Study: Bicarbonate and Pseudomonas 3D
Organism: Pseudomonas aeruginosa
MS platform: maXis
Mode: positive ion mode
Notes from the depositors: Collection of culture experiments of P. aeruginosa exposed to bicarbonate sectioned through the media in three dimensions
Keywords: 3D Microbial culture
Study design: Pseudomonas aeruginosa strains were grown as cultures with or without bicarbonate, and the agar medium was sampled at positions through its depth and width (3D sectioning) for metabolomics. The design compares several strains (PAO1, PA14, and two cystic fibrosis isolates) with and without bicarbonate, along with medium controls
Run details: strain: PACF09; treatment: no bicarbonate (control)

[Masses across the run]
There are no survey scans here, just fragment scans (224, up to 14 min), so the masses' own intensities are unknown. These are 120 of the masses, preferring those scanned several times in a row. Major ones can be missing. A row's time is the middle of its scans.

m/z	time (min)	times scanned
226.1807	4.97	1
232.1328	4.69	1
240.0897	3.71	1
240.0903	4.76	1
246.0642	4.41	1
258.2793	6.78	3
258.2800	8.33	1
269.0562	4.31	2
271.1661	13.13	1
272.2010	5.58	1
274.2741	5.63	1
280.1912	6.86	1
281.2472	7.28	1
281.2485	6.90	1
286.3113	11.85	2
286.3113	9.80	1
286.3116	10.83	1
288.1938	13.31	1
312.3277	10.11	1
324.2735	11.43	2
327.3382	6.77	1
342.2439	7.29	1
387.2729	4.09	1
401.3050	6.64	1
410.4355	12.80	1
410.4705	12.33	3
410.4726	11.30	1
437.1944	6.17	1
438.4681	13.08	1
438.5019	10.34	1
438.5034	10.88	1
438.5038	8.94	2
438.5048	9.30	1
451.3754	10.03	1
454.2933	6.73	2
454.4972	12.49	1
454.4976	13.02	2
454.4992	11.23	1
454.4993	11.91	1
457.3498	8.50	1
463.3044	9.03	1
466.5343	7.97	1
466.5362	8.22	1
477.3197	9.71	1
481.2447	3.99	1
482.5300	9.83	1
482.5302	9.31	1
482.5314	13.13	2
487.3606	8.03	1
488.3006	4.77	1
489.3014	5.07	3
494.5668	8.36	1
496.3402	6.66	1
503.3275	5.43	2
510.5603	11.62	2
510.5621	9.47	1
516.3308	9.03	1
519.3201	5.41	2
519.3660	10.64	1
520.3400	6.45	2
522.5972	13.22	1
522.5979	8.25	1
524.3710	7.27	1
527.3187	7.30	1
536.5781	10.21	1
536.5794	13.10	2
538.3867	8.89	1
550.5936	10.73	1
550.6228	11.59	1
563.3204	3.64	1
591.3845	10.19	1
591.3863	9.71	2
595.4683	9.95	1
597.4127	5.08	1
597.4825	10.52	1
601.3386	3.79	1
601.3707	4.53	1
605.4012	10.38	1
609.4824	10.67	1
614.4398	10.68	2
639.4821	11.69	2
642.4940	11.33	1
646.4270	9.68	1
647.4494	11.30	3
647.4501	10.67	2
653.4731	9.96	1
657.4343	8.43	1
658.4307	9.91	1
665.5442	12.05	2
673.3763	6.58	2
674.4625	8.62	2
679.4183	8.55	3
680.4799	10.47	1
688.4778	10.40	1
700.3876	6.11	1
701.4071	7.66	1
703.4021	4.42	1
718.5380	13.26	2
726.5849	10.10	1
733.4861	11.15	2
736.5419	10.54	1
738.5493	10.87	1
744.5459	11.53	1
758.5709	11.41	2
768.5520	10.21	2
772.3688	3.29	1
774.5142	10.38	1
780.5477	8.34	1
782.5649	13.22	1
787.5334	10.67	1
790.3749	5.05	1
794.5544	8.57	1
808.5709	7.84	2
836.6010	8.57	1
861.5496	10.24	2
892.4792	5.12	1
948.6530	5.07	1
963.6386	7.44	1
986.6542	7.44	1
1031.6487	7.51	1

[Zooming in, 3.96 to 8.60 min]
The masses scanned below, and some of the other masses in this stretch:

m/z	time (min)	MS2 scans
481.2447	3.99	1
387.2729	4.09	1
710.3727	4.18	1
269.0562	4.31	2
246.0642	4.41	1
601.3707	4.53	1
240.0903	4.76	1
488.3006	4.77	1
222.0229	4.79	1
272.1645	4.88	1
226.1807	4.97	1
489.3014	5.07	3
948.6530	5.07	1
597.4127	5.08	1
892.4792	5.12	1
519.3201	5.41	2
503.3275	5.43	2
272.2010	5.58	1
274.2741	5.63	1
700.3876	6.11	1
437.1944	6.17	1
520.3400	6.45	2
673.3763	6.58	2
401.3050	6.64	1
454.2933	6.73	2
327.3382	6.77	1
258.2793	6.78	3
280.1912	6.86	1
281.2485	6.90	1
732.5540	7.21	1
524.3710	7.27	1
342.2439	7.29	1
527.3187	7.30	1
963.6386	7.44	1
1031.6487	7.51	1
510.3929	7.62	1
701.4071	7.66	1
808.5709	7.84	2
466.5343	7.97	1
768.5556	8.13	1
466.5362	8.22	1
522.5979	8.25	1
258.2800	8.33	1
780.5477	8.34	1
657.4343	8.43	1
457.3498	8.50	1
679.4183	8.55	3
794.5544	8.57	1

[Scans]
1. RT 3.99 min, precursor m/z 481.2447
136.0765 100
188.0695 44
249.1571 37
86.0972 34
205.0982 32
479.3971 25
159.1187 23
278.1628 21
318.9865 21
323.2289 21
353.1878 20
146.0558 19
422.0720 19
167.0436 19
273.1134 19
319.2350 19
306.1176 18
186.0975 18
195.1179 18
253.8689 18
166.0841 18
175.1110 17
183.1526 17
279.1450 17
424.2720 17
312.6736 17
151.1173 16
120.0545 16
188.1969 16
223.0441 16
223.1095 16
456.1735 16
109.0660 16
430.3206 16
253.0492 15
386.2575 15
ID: Precursor loses C8H13NO5 to 278.1628. Small ions: 136.0765 C8H10NO+, 86.0972 C5H12N+. Possible markers: 136.0765 (tyrosine immonium), 86.0972 (leucine or isoleucine immonium).

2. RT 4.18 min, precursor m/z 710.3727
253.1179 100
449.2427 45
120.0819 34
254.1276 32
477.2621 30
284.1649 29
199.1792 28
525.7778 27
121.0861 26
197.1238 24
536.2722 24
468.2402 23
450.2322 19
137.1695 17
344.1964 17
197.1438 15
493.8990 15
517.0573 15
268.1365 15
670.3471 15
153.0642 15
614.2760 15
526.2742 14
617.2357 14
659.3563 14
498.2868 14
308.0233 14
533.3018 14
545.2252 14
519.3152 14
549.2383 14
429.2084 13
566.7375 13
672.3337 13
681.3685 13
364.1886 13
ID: Small ions: 121.0861 C5H13O3+.

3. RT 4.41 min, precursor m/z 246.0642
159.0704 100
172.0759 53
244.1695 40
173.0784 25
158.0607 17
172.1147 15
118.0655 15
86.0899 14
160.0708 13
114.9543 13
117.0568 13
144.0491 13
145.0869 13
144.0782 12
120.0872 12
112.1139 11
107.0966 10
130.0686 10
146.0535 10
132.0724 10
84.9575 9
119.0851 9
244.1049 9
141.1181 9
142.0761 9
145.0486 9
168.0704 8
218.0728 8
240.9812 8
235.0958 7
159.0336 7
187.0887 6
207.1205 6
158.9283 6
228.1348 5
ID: Composition C13H9N3NaO+; not identified further. Another ion of the same compound would help confirm this. Some main peaks are unassigned, so the spectrum may be mixed.

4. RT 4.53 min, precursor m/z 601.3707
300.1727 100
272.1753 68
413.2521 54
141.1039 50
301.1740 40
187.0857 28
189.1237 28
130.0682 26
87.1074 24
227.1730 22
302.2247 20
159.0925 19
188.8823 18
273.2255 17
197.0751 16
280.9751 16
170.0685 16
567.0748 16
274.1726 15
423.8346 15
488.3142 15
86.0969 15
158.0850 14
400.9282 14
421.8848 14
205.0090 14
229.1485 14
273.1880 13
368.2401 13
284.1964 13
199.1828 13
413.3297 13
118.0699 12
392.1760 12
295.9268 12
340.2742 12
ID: Tentative composition C31H49N6O6+.
Chance of each structure for C31H48N6O6 [M+H]+: CC(C)CC(N)C(=O)NC(Cc1c[nH]c2ccccc12)C(=O)NCC(=O)NC(CC(C)C)C(=O)NC(CC(C)C)C(=O)O: 0.06; CC(C)CC(N)C(=O)NC(Cc1c[nH]c2ccccc12)C(=O)NC(CC(C)C)C(=O)NC(CC(C)C)C(=O)NCC(=O)O (in silico): 0.03; CCC(C)C(NC(=O)C(Cc1c[nH]c2ccccc12)NC(=O)C(N)CC(C)C)C(=O)NC(C(=O)NCC(=O)O)C(C)CC (in silico): 0.03; other: 0.88
Peak assignments: m/z 413.3297 C25H41N4O+; m/z 368.2401 C20H34NO5+; m/z 340.2742 C22H34N3+; m/z 302.2247 C20H30O2+•; m/z 300.1727 C22H22N+; m/z 284.1964 C14H26N3O3+; m/z 272.1753 C16H22N3O+; m/z 189.1237 C8H17N2O3+; m/z 187.0857 C11H11N2O+; m/z 170.0685 C7H10N2O3+•; m/z 159.0925 C10H11N2+; m/z 86.0969 C5H12N+

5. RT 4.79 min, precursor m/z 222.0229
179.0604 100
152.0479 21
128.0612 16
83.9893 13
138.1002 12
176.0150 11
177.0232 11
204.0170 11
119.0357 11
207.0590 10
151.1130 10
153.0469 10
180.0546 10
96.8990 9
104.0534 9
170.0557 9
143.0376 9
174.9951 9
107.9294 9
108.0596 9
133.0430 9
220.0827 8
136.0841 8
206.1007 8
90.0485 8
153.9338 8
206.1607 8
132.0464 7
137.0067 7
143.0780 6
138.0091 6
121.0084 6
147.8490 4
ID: Tentative composition C10H8NO3S+. This spectrum alone may not be enough to confirm it. Some main peaks are unassigned, so the spectrum may be mixed.

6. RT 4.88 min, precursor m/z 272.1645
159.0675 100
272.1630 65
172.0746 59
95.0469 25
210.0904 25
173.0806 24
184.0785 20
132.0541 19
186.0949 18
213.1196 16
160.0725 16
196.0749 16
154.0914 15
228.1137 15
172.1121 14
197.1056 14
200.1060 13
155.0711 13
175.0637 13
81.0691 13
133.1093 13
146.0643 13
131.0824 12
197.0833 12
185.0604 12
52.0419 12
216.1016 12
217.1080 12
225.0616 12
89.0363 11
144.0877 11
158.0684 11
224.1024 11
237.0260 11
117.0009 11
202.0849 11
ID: Ion C17H22NO2+, likely [M+H]+ of C17H21NO2; structure open.

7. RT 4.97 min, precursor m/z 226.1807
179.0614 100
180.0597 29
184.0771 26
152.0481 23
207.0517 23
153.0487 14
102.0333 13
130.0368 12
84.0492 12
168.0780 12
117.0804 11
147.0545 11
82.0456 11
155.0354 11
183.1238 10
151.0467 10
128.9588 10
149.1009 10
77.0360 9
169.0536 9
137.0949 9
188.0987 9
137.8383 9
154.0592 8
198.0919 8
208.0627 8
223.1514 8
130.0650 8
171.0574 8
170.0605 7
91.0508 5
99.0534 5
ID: Unassigned.

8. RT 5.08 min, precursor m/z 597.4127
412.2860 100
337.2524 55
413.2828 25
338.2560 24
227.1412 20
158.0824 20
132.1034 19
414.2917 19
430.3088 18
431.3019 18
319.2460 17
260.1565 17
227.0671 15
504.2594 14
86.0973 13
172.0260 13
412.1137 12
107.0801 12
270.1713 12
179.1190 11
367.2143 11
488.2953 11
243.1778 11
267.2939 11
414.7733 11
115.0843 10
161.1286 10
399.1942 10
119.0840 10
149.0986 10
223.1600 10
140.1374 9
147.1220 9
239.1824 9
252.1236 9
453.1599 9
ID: Small ions: 107.0801 C3H11N2O2+, 86.0973 C5H12N+.

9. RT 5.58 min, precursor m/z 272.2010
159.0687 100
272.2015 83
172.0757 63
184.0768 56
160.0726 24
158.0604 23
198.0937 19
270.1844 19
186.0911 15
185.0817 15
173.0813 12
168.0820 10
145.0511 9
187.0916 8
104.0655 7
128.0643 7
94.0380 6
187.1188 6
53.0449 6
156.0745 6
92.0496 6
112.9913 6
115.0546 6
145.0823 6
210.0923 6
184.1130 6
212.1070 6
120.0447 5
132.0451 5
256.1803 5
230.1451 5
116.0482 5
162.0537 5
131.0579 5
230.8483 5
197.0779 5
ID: Small ions: 115.0546 C9H7+, 92.0496 C6H6N+.

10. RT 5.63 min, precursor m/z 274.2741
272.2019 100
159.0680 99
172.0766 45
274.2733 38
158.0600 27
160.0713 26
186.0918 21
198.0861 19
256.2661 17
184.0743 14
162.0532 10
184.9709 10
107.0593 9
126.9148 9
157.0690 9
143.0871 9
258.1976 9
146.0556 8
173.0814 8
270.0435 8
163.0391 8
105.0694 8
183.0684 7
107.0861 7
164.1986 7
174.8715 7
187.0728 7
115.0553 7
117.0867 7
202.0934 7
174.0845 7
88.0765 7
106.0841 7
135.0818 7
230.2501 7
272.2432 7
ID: Tentative composition C16H36NO2+. Some main peaks are unassigned, so the spectrum may be mixed.

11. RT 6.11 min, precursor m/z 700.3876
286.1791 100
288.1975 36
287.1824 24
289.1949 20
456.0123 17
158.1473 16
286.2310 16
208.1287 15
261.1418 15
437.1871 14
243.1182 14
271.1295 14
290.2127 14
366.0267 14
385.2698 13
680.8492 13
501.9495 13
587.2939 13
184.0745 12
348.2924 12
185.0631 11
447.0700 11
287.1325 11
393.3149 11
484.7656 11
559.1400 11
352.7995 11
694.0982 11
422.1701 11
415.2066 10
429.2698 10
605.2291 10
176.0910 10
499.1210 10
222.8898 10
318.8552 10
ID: Not annotated.

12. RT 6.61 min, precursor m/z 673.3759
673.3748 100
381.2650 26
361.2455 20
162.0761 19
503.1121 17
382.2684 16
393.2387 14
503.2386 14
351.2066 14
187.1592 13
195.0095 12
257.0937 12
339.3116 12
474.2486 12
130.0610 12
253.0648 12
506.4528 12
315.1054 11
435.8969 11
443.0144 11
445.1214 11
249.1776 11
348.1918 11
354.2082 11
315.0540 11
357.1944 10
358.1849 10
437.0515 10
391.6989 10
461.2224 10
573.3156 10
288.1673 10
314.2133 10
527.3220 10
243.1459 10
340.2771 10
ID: Tentative composition C32H58NaO13+. A better scan would help confirm this.

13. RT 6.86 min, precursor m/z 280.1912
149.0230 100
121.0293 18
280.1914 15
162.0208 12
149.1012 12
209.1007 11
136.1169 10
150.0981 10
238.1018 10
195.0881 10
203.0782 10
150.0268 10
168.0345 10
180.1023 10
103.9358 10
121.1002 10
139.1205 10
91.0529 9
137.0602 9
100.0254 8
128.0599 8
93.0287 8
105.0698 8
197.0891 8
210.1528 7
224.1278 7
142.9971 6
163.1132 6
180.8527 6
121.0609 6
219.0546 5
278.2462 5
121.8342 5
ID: Ion C16H26NO3+, likely [M+H]+ of C16H25NO3; structure open.
Peak assignments: m/z 280.1914 precursor; m/z 224.1278 C12H18NO3+ (loss of C4H8); m/z 195.0881 C10H13NO3+•; m/z 180.1023 C10H14NO2+; m/z 149.0230 C8H5O3+; m/z 137.0602 C8H9O2+; m/z 121.1002 C9H13+; m/z 121.0293 C7H5O2+; m/z 105.0698 C8H9+; m/z 91.0529 C7H7+

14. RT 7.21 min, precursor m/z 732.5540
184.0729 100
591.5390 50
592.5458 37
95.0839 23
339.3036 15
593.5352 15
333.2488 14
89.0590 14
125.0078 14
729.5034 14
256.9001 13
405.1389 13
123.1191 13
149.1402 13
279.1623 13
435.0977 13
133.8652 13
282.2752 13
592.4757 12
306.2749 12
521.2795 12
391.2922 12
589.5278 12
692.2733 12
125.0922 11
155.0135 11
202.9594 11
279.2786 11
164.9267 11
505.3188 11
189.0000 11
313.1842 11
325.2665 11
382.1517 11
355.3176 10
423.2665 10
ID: Composition C40H79NO8P+; not identified further.

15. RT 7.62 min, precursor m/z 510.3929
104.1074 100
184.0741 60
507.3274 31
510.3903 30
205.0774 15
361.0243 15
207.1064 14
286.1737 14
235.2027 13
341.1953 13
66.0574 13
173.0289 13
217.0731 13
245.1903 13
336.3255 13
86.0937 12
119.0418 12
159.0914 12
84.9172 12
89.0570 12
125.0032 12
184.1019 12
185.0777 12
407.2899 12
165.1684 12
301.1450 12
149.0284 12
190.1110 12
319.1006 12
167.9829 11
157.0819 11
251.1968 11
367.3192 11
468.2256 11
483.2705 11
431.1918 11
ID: Ion C26H57NO6P+, likely [M+H]+ of C26H56NO6P; structure open.

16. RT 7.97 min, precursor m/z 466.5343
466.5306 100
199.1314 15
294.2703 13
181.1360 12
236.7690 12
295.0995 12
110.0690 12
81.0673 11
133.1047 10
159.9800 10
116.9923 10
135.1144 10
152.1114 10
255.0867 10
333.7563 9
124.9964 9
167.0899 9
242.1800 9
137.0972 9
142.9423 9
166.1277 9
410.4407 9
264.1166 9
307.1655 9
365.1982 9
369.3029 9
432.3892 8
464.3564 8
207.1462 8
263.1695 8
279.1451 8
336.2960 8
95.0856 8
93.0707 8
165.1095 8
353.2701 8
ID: Tentative composition C32H68N+. Some main peaks are unassigned, so the spectrum may be mixed.

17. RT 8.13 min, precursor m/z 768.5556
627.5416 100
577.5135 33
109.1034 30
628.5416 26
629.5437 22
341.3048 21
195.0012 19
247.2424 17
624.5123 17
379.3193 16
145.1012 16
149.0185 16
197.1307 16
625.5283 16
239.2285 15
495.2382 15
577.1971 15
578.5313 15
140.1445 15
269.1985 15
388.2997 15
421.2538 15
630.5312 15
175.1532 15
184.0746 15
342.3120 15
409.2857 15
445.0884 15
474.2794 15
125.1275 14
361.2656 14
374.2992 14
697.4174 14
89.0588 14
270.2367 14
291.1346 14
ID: Tentative composition C43H79NO8P+.

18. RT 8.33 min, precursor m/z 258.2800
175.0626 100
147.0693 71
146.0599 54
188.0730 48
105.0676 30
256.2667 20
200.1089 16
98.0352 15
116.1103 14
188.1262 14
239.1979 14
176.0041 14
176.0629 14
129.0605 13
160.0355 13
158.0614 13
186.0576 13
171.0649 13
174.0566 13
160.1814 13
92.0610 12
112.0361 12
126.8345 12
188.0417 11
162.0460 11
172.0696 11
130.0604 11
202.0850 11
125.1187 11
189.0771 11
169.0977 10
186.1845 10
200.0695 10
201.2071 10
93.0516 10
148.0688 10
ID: Unassigned.

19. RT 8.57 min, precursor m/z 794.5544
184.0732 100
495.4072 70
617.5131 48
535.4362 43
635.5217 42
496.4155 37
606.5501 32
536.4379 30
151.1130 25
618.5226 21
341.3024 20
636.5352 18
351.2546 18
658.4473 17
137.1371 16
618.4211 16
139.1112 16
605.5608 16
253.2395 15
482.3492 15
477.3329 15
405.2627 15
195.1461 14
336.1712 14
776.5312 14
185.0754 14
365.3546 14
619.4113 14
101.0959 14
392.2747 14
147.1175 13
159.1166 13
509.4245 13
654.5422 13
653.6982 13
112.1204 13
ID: Precursor loses C6H8O6 to 618.5226. Small ions: 159.1166 C12H15+, 147.1175 C11H15+.

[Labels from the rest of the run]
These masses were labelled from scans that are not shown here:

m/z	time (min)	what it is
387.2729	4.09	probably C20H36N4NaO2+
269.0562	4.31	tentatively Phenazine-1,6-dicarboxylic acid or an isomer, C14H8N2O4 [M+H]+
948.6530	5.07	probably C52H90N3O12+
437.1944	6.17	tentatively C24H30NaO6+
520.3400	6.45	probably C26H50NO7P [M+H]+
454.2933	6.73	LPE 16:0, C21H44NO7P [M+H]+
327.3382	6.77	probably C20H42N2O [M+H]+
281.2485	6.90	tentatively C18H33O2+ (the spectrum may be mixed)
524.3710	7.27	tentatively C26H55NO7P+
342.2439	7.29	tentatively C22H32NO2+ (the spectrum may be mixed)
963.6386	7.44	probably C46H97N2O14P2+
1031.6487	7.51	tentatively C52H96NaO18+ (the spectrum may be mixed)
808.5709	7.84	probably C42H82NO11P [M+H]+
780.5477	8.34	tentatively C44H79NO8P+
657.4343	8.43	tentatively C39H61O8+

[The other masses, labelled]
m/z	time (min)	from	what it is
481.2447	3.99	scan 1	no label
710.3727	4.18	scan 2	no label
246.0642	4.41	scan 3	probably C13H9N3NaO+ (the spectrum may be mixed)
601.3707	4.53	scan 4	tentatively C31H49N6O6+
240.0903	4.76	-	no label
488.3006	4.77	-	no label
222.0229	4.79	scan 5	tentatively C10H8NO3S+ (the spectrum may be mixed)
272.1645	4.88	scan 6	probably C17H21NO2 [M+H]+
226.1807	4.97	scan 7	no label
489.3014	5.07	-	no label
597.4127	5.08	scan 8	no label
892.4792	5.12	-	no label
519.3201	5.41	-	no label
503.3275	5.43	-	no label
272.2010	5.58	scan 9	no label
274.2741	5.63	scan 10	tentatively C16H36NO2+ (the spectrum may be mixed)
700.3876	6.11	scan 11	no label
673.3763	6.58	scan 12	tentatively C32H58NaO13+
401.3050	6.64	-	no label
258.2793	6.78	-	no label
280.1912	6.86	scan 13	probably C16H25NO3 [M+H]+
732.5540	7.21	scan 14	probably C40H79NO8P+
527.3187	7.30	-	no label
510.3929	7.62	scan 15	probably C26H56NO6P [M+H]+
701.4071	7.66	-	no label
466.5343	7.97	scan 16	tentatively C32H68N+ (the spectrum may be mixed)
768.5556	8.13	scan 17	tentatively C43H79NO8P+
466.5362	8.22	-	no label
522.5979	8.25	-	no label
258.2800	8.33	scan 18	no label
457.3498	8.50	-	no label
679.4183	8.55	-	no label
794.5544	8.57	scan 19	no label